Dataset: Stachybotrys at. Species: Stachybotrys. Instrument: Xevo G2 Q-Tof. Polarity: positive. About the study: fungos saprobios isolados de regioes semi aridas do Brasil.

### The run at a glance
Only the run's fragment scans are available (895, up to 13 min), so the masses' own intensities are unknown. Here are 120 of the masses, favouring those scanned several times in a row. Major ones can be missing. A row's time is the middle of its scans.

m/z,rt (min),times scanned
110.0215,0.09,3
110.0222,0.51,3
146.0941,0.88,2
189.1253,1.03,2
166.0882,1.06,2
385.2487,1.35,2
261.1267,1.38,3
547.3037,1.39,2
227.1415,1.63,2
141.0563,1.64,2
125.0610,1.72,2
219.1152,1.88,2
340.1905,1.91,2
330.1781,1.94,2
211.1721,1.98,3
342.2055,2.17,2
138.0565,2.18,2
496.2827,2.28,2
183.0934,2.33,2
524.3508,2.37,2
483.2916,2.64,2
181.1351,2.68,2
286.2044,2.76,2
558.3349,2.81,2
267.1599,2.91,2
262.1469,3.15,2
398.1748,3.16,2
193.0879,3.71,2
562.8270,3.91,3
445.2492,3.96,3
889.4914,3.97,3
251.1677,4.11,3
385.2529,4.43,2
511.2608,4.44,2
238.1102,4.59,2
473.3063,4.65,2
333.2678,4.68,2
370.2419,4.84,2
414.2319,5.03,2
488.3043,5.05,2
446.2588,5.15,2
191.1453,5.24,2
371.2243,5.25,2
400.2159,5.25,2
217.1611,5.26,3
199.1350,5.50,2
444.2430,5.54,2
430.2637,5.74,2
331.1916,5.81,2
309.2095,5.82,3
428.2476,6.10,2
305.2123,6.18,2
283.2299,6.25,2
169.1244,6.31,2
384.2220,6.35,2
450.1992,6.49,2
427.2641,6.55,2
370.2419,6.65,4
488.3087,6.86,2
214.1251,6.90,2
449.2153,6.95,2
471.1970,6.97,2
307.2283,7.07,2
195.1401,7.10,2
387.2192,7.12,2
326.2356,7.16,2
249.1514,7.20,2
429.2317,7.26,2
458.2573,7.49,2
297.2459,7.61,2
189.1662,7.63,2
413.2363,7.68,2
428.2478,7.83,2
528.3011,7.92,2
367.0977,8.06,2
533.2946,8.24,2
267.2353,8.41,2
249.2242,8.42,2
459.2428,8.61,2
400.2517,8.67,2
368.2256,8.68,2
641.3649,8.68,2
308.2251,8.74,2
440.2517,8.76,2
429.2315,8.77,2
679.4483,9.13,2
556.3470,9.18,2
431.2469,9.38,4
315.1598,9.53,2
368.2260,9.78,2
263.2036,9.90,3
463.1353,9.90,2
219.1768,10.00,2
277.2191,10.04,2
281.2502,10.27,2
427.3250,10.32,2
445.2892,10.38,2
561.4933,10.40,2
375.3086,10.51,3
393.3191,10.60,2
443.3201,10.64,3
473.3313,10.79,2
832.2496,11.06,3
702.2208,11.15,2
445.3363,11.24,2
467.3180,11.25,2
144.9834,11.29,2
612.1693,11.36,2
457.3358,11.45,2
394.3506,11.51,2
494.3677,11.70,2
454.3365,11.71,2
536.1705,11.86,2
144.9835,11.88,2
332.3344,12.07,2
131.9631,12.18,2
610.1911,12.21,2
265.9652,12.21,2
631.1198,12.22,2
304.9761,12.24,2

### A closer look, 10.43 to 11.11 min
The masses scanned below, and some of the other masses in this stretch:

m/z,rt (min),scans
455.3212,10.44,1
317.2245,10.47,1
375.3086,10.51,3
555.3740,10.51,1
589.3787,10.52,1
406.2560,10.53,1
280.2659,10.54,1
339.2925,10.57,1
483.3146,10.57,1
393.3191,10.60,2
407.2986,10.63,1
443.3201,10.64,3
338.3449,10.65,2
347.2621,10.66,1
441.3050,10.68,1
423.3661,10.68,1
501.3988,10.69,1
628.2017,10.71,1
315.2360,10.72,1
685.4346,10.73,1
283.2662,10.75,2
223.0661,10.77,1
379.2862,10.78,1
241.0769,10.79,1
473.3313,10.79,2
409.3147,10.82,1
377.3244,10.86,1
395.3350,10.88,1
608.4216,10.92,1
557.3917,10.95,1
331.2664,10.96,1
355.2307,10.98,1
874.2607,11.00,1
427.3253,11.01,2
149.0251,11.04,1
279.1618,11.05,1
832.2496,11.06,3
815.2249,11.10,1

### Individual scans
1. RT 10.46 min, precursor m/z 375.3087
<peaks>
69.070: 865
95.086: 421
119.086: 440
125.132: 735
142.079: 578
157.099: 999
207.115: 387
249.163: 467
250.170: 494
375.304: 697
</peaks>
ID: Best ion formula, uncertain: C28H39+. This scan alone may not settle the call.

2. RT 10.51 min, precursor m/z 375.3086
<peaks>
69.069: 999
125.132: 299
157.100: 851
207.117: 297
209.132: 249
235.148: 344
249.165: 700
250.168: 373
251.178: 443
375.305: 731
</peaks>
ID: Best ion formula, uncertain: C28H39+. Confidence 0.82.

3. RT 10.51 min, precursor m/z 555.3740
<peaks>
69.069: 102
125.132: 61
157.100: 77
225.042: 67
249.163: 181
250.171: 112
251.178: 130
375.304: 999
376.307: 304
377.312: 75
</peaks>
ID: Neutral losses: C6H12O6 to 375.304. Best ion formula, uncertain: C34H51O6+. Confidence 0.86.

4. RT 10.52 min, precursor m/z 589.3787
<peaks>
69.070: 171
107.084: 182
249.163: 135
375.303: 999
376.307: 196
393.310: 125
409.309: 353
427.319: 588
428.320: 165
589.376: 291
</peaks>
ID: Neutral losses: C6H10O5 to 427.319, C6H12O6 to 409.309. Best ion formula, uncertain: C34H53O8+. Confidence 0.89.

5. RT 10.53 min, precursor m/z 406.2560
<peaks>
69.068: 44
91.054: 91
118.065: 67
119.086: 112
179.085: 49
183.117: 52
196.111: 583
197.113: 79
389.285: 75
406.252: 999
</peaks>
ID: [M+H]+ of C30H31N, probably diAMS, CC(C)(c1ccccc1)c1ccc(Nc2ccc(C(C)(C)c3ccccc3)cc2)cc1. Confidence 0.83.
Chance of each structure for C30H31N [M+H]+:
  diAMS, CC(C)(c1ccccc1)c1ccc(Nc2ccc(C(C)(C)c3ccccc3)cc2)cc1: 83%
  none of these: 17%

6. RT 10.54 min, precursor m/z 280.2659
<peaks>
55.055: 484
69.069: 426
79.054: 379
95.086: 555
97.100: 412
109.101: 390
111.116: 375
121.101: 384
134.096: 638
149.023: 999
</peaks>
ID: The ion is C18H34NO+. Confidence 1.00.

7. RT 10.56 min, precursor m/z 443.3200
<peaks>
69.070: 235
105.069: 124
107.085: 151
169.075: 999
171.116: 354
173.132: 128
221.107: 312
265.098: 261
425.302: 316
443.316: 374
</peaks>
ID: Neutral losses: H2O to 425.302. Best ion formula, uncertain: C28H43O4+. Confidence 0.82.
Chance of each structure for C28H42O4 [M+H]+:
  Paxisterol, C=C(CCC1(C)OC2OC3CC1C21CCC2C4(C)CCC(O)CC4CC4OC42C31)C(C)C: 11%
  none of these: 89%

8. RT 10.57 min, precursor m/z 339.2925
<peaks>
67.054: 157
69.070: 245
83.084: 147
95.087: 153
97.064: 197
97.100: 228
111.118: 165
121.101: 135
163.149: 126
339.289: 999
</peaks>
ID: The ion is C21H39O3+.

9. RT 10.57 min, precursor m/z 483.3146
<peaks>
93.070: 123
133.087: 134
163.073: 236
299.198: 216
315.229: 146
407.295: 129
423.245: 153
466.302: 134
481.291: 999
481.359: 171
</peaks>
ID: Low-mass fragments fit 93.070 C7H9+. Formula: undetermined. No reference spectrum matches.

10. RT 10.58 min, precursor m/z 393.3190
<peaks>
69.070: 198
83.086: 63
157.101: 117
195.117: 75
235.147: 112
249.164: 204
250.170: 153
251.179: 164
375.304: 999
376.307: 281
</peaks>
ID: The ion is C28H41O+. Confidence 0.97.

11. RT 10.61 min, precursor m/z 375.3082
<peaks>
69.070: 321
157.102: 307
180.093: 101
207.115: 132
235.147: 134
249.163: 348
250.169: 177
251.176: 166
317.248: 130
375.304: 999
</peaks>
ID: The ion is C28H39+. Confidence 1.00.

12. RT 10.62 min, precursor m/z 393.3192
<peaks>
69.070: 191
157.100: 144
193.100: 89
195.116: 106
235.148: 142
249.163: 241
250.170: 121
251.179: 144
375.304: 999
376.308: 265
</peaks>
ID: The ion is C28H41O+. Confidence 0.95.

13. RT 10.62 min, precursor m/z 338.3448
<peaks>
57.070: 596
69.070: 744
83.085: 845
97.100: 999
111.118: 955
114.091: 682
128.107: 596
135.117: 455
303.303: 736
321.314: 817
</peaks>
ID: Ion C22H44NO+, likely [M+H]+ of C22H43NO; structure open. Confidence 0.96. Class: Fatty Acyls.

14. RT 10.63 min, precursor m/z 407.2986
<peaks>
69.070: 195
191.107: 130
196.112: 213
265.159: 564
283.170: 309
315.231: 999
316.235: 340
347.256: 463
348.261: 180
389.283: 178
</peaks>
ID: Neutral losses: H2O to 389.283. Best ion formula, uncertain: C28H39O2+. Possibly formed in the source. Confidence 0.60.

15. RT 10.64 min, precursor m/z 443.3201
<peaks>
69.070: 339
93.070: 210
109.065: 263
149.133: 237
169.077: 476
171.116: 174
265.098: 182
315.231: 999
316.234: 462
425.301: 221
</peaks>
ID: Best ion formula, uncertain: C28H43O4+. Confidence 0.78.

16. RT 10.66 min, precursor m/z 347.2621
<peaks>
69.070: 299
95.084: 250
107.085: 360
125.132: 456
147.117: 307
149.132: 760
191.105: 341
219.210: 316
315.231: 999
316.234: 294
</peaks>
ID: Neutral losses: CH4O to 315.231. [M+H]+ of C22H34O3; a weak lead is Volemolide, COC12CCC3(C)C(CCC3C(C)C=CC(C)C(C)C)C1=CC(=O)O2 or something close to it. Confidence 0.50.
Chance of each structure for C22H34O3 [M+H]+:
  Volemolide, COC12CCC3(C)C(CCC3C(C)C=CC(C)C(C)C)C1=CC(=O)O2: 43%
  COC(=O)C1=CC(=O)CCC2(C)C1CCC2C(C)C=CC(C)C(C)C: 6%
  Demethylincisterol A5, CC(=CC(C)C1CCC2C3=CC(=O)OC3(O)CCC21C)C(C)C(C)C: 4%
  none of these: 47%

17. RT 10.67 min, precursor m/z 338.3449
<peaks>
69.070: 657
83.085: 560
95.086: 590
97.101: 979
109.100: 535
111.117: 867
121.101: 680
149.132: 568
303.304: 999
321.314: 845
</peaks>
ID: The ion is C22H44NO+. Confidence 1.00. Class: Fatty Acyls.

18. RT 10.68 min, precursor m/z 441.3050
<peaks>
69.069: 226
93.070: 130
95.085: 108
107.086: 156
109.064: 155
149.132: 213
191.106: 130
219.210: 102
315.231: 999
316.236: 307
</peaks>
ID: Ion C28H41O4+, likely [M+H]+ of C28H40O4; structure open. Confidence 0.83.
Chance of each structure for C28H40O4 [M+H]+:
  Jiangxienone, CC(C)C(C)C=CC(C)C1CCC2C(=CC(=O)OC3(C)CCC=CC3=O)C(=O)CCC21C: 16%
  none of these: 84%

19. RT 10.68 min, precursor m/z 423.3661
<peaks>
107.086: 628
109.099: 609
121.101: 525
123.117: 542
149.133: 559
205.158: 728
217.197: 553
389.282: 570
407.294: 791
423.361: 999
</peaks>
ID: Best ion formula, uncertain: C30H47O+. Confidence 0.58.

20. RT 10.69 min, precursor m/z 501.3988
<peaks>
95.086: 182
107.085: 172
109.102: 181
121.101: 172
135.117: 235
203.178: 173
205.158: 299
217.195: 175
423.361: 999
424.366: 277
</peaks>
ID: The ion is C32H53O4+. Confidence 1.00. Class: Prenol lipids.

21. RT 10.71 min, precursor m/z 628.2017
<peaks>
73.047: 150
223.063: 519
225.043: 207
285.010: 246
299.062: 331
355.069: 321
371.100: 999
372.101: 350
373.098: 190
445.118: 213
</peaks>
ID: Likely siloxane background ion. Confidence 0.95.

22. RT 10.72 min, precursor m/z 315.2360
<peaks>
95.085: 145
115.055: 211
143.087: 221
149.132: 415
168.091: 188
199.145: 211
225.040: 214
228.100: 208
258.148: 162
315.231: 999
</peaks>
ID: Best ion formula, uncertain: C21H31O2+. Some main peaks are unassigned, so the spectrum may be mixed.

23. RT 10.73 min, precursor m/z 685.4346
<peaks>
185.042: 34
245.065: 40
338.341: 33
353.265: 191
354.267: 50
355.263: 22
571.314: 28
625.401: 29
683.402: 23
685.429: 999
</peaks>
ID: Best ion formula, uncertain: C38H62NaO9+. This scan alone may not settle the call. Confidence 0.75.
Chance of each structure for C38H62O9 [M+Na]+:
  CC(=O)OC1CCC2(C)C(CCC3(C)C2CCC2C4C(C(C)C)CCC4(C(=O)OC4OC(CO)C(O)C(O)C4O)CCC23C)C1(C)C: 11%
  none of these: 89%

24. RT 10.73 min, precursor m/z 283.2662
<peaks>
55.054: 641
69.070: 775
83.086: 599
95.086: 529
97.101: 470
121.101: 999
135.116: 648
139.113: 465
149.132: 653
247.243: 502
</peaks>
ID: Neutral losses: 2 H2O to 247.243. A weak lead: FA 18:1, C18H34O2, [M+H]+. Confidence 0.60.

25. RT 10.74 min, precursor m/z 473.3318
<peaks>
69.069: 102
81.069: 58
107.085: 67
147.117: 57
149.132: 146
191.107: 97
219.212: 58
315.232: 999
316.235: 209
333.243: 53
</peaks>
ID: Best ion formula, uncertain: C29H45O5+. Confidence 0.81.

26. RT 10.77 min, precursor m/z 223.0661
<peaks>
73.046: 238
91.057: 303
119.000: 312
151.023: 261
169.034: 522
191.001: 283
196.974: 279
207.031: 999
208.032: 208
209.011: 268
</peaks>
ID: Ion C9H19S3+, likely [M+H]+ of C9H18S3; structure open. Some main peaks are unassigned, so the spectrum may be mixed.

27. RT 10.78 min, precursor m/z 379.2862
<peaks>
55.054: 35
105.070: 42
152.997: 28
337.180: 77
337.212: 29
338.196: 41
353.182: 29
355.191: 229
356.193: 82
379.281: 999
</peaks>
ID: Low-mass fragments fit 105.070 C8H9+, 55.054 C4H7+. Formula: undetermined. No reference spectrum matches.

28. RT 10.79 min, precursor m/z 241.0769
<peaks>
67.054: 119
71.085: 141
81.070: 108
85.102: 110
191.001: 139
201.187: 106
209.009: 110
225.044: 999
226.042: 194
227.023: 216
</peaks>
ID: Best ion formula, uncertain: C9H21OS3+. This ion alone may not settle the call. Confidence 0.87.

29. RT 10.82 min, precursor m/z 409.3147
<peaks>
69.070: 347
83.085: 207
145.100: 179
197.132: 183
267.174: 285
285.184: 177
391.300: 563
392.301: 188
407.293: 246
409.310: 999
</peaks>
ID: Neutral losses: H2O to 391.300. Best ion formula, uncertain: C28H41O2+. Confidence 0.84.

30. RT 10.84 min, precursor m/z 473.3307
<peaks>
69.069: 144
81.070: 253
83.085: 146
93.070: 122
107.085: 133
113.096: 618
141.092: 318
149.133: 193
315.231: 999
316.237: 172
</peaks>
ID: Ion C29H45O5+, likely [M+H]+ of C29H44O5; structure open. Confidence 0.73.

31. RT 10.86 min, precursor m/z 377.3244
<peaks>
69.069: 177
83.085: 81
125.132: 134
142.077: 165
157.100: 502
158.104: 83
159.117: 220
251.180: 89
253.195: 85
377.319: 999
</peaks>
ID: The ion is C28H41+. Confidence 0.99.
Chance of each structure for C28H44O2 [M+H-2H2O]+:
  CC1=C(C=CC2=CCCC3(C)C2CCC3C(C)C=CC(C)C(C)C)CC(O)CC1O: 6%
  CC(C)C(C)C=CC(C)C1CCC2C3=C(CCC21C)C1(C)CCC(O)CC1(O)C=C3 (in silico): 5%
  none of these: 89%

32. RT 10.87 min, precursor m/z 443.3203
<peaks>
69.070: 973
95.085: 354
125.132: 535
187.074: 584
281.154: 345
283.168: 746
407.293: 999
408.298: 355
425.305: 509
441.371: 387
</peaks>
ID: Neutral losses: H2O to 425.305, 2 H2O to 407.293. Ion C28H43O4+, likely [M+H]+ of C28H42O4; structure open. Confidence 0.86.

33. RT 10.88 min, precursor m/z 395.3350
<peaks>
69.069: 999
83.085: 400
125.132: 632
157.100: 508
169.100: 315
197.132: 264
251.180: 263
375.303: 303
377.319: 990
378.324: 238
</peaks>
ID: Neutral losses: H2O to 377.319. Best ion formula, uncertain: C28H43O+. Confidence 0.86.
Chance of each structure for C28H42O [M+H]+:
  Cc1c2c(cc3c1CCC1(C)C3CCC1C(C)C=CC(C)C(C)C)CC(O)CC2: 14%
  dehydroergosterol, CC(C)C(C)C=CC(C)C1CCC2C3=CC=C4CC(O)CCC4(C)C3=CCC21C: 12%
  24-methylcholesta-5,7,14,22-tetraen-3beta-ol, CC(C)C(C)C=CC(C)C1CC=C2C3=CC=C4CC(O)CCC4(C)C3CCC21C: 9%
  CC(C)C(C)C=CC(C)C1CCC2C3=CC(O)C45CC4CCC5(C)C3=CCC21C: 6%
  CC(C)C(C)C=CC(C)C1CCC2C3=CC=C4CC(O)C=CC4(C)C3CCC21C: 6%
  none of these: 53%

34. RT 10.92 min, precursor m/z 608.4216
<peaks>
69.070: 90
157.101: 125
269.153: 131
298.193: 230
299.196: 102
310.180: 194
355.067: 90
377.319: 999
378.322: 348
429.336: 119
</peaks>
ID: Best ion formula, uncertain: C34H58NO8+. Confidence 0.58.

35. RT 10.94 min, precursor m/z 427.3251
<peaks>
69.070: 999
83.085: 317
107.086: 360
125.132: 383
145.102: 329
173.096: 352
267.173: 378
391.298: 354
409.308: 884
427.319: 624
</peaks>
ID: The ion is C28H43O3+. Confidence 0.91. Class: Steroids and steroid derivatives.

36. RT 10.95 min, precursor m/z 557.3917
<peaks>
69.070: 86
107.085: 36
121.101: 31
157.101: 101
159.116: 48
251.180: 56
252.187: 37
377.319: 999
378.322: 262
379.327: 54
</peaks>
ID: Low-mass fragments fit 157.101 C12H13+, 69.070 C5H9+. Formula: undetermined. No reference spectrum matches.

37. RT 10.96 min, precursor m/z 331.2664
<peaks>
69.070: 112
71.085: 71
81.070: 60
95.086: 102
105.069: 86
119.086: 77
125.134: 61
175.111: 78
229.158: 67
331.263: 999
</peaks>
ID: The ion is C22H35O2+.

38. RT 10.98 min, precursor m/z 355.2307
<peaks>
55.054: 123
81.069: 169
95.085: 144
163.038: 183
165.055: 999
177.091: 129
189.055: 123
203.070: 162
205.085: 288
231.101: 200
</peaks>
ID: Likely CC(C)=CCCC(C)=CCCC1(C)C=Cc2c(O)cc(C)c(C=O)c2O1 or a close isomer (C23H30O3, [M+H]+). Confidence 0.70.

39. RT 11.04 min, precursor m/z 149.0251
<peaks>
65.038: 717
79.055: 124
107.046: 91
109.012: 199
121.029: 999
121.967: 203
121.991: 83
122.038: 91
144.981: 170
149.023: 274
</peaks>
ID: The ion is C8H5O3+. Confidence 1.00.

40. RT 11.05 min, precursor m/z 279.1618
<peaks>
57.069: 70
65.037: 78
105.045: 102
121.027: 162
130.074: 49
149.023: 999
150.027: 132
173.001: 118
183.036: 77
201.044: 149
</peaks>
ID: Ion C16H23O4+, likely [M+H]+ of C16H22O4; structure open. Confidence 0.90. Class: Benzene and substituted derivatives.
Chance of each structure for C16H22O4 [M+H]+:
  Octyl hydrogen phthalate, CCCCCCCCOC(=O)c1ccccc1C(=O)O: 24%
  Butyl isobutyl phthalate, CCCCOC(=O)c1ccccc1C(=O)OCC(C)C: 10%
  Diisobutyl phthalate, CC(C)COC(=O)c1ccccc1C(=O)OCC(C)C: 6%
  Dibutyl phthalate, CCCCOC(=O)c1ccccc1C(=O)OCCCC: 5%
  2-(2-methylheptoxycarbonyl)benzoic acid, CCCCCC(C)COC(=O)c1ccccc1C(=O)O: 5%
  none of these: 50%

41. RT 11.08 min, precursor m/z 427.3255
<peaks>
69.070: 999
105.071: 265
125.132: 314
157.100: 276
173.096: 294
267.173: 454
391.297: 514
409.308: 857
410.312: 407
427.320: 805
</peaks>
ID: The ion is C28H43O3+. Confidence 0.99.
Chance of each structure:
  5,8-Epidioxyergosta-6,9(11),22-trien-3-ol, CC(C)C(C)C=CC(C)C1CCC2C34C=CC5(CC(O)CCC5(C)C3=CCC12C)OO4 as [M+H]+: 17%
  3beta,5alpha,9alpha-trihydroxyergosta-7,22-dien-6-one, CC(C)C(C)C=CC(C)C1CCC2C3=CC(=O)C4(O)CC(O)CCC4(C)C3(O)CCC21C as [M+H-H2O]+: 6%
  CC(C)C(C)C=CC(C)C1CCC2=C3C(=O)C4OC45CC(O)CCC5(C)C3CCC21C as [M+H]+: 4%
  none of these: 73%

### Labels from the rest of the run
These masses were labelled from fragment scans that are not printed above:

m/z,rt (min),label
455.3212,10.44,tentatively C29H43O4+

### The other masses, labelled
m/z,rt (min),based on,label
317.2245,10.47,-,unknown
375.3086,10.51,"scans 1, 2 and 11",tentatively C28H39+
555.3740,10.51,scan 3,tentatively C34H51O6+
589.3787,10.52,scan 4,tentatively C34H53O8+
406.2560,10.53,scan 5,"likely diAMS, C30H31N [M+H]+, usually a lab contaminant"
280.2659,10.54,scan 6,C18H34NO+
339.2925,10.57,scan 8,probably C21H39O3+
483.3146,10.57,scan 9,unknown
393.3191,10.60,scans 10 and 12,C28H41O+
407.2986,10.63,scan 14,tentatively C28H39O2+
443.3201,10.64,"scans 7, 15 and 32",probably C28H42O4 [M+H]+
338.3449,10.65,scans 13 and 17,probably C22H43NO [M+H]+
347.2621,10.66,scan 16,"tentatively Volemolide or an isomer, C22H34O3 [M+H]+"
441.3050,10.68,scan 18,probably C28H40O4 [M+H]+
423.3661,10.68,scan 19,tentatively C30H47O+
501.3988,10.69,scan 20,C32H53O4+
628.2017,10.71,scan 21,probably a siloxane background ion
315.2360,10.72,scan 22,tentatively C21H31O2+ (the spectrum may be mixed)
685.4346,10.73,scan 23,tentatively C38H62NaO9+
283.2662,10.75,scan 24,"tentatively FA 18:1, C18H34O2 [M+H]+"
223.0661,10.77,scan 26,probably C9H18S3 [M+H]+ (the spectrum may be mixed)
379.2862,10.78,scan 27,unknown
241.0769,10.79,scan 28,tentatively C9H21OS3+
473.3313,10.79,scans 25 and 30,probably C29H44O5 [M+H]+
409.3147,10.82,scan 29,tentatively C28H41O2+
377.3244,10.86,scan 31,C28H41+
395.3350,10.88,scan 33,tentatively C28H43O+
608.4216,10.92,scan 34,tentatively C34H58NO8+
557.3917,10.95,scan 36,unknown
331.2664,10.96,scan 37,probably C22H35O2+
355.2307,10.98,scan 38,"likely CC(C)=CCCC(C)=CCCC1(C)C=Cc2c(O)cc(C)c(C=O)c2O1 or an isomer, C23H30O3 [M+H]+"
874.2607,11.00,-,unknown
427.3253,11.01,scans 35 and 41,C28H43O3+
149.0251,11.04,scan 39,C8H5O3+
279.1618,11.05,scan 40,probably C16H22O4 [M+H]+
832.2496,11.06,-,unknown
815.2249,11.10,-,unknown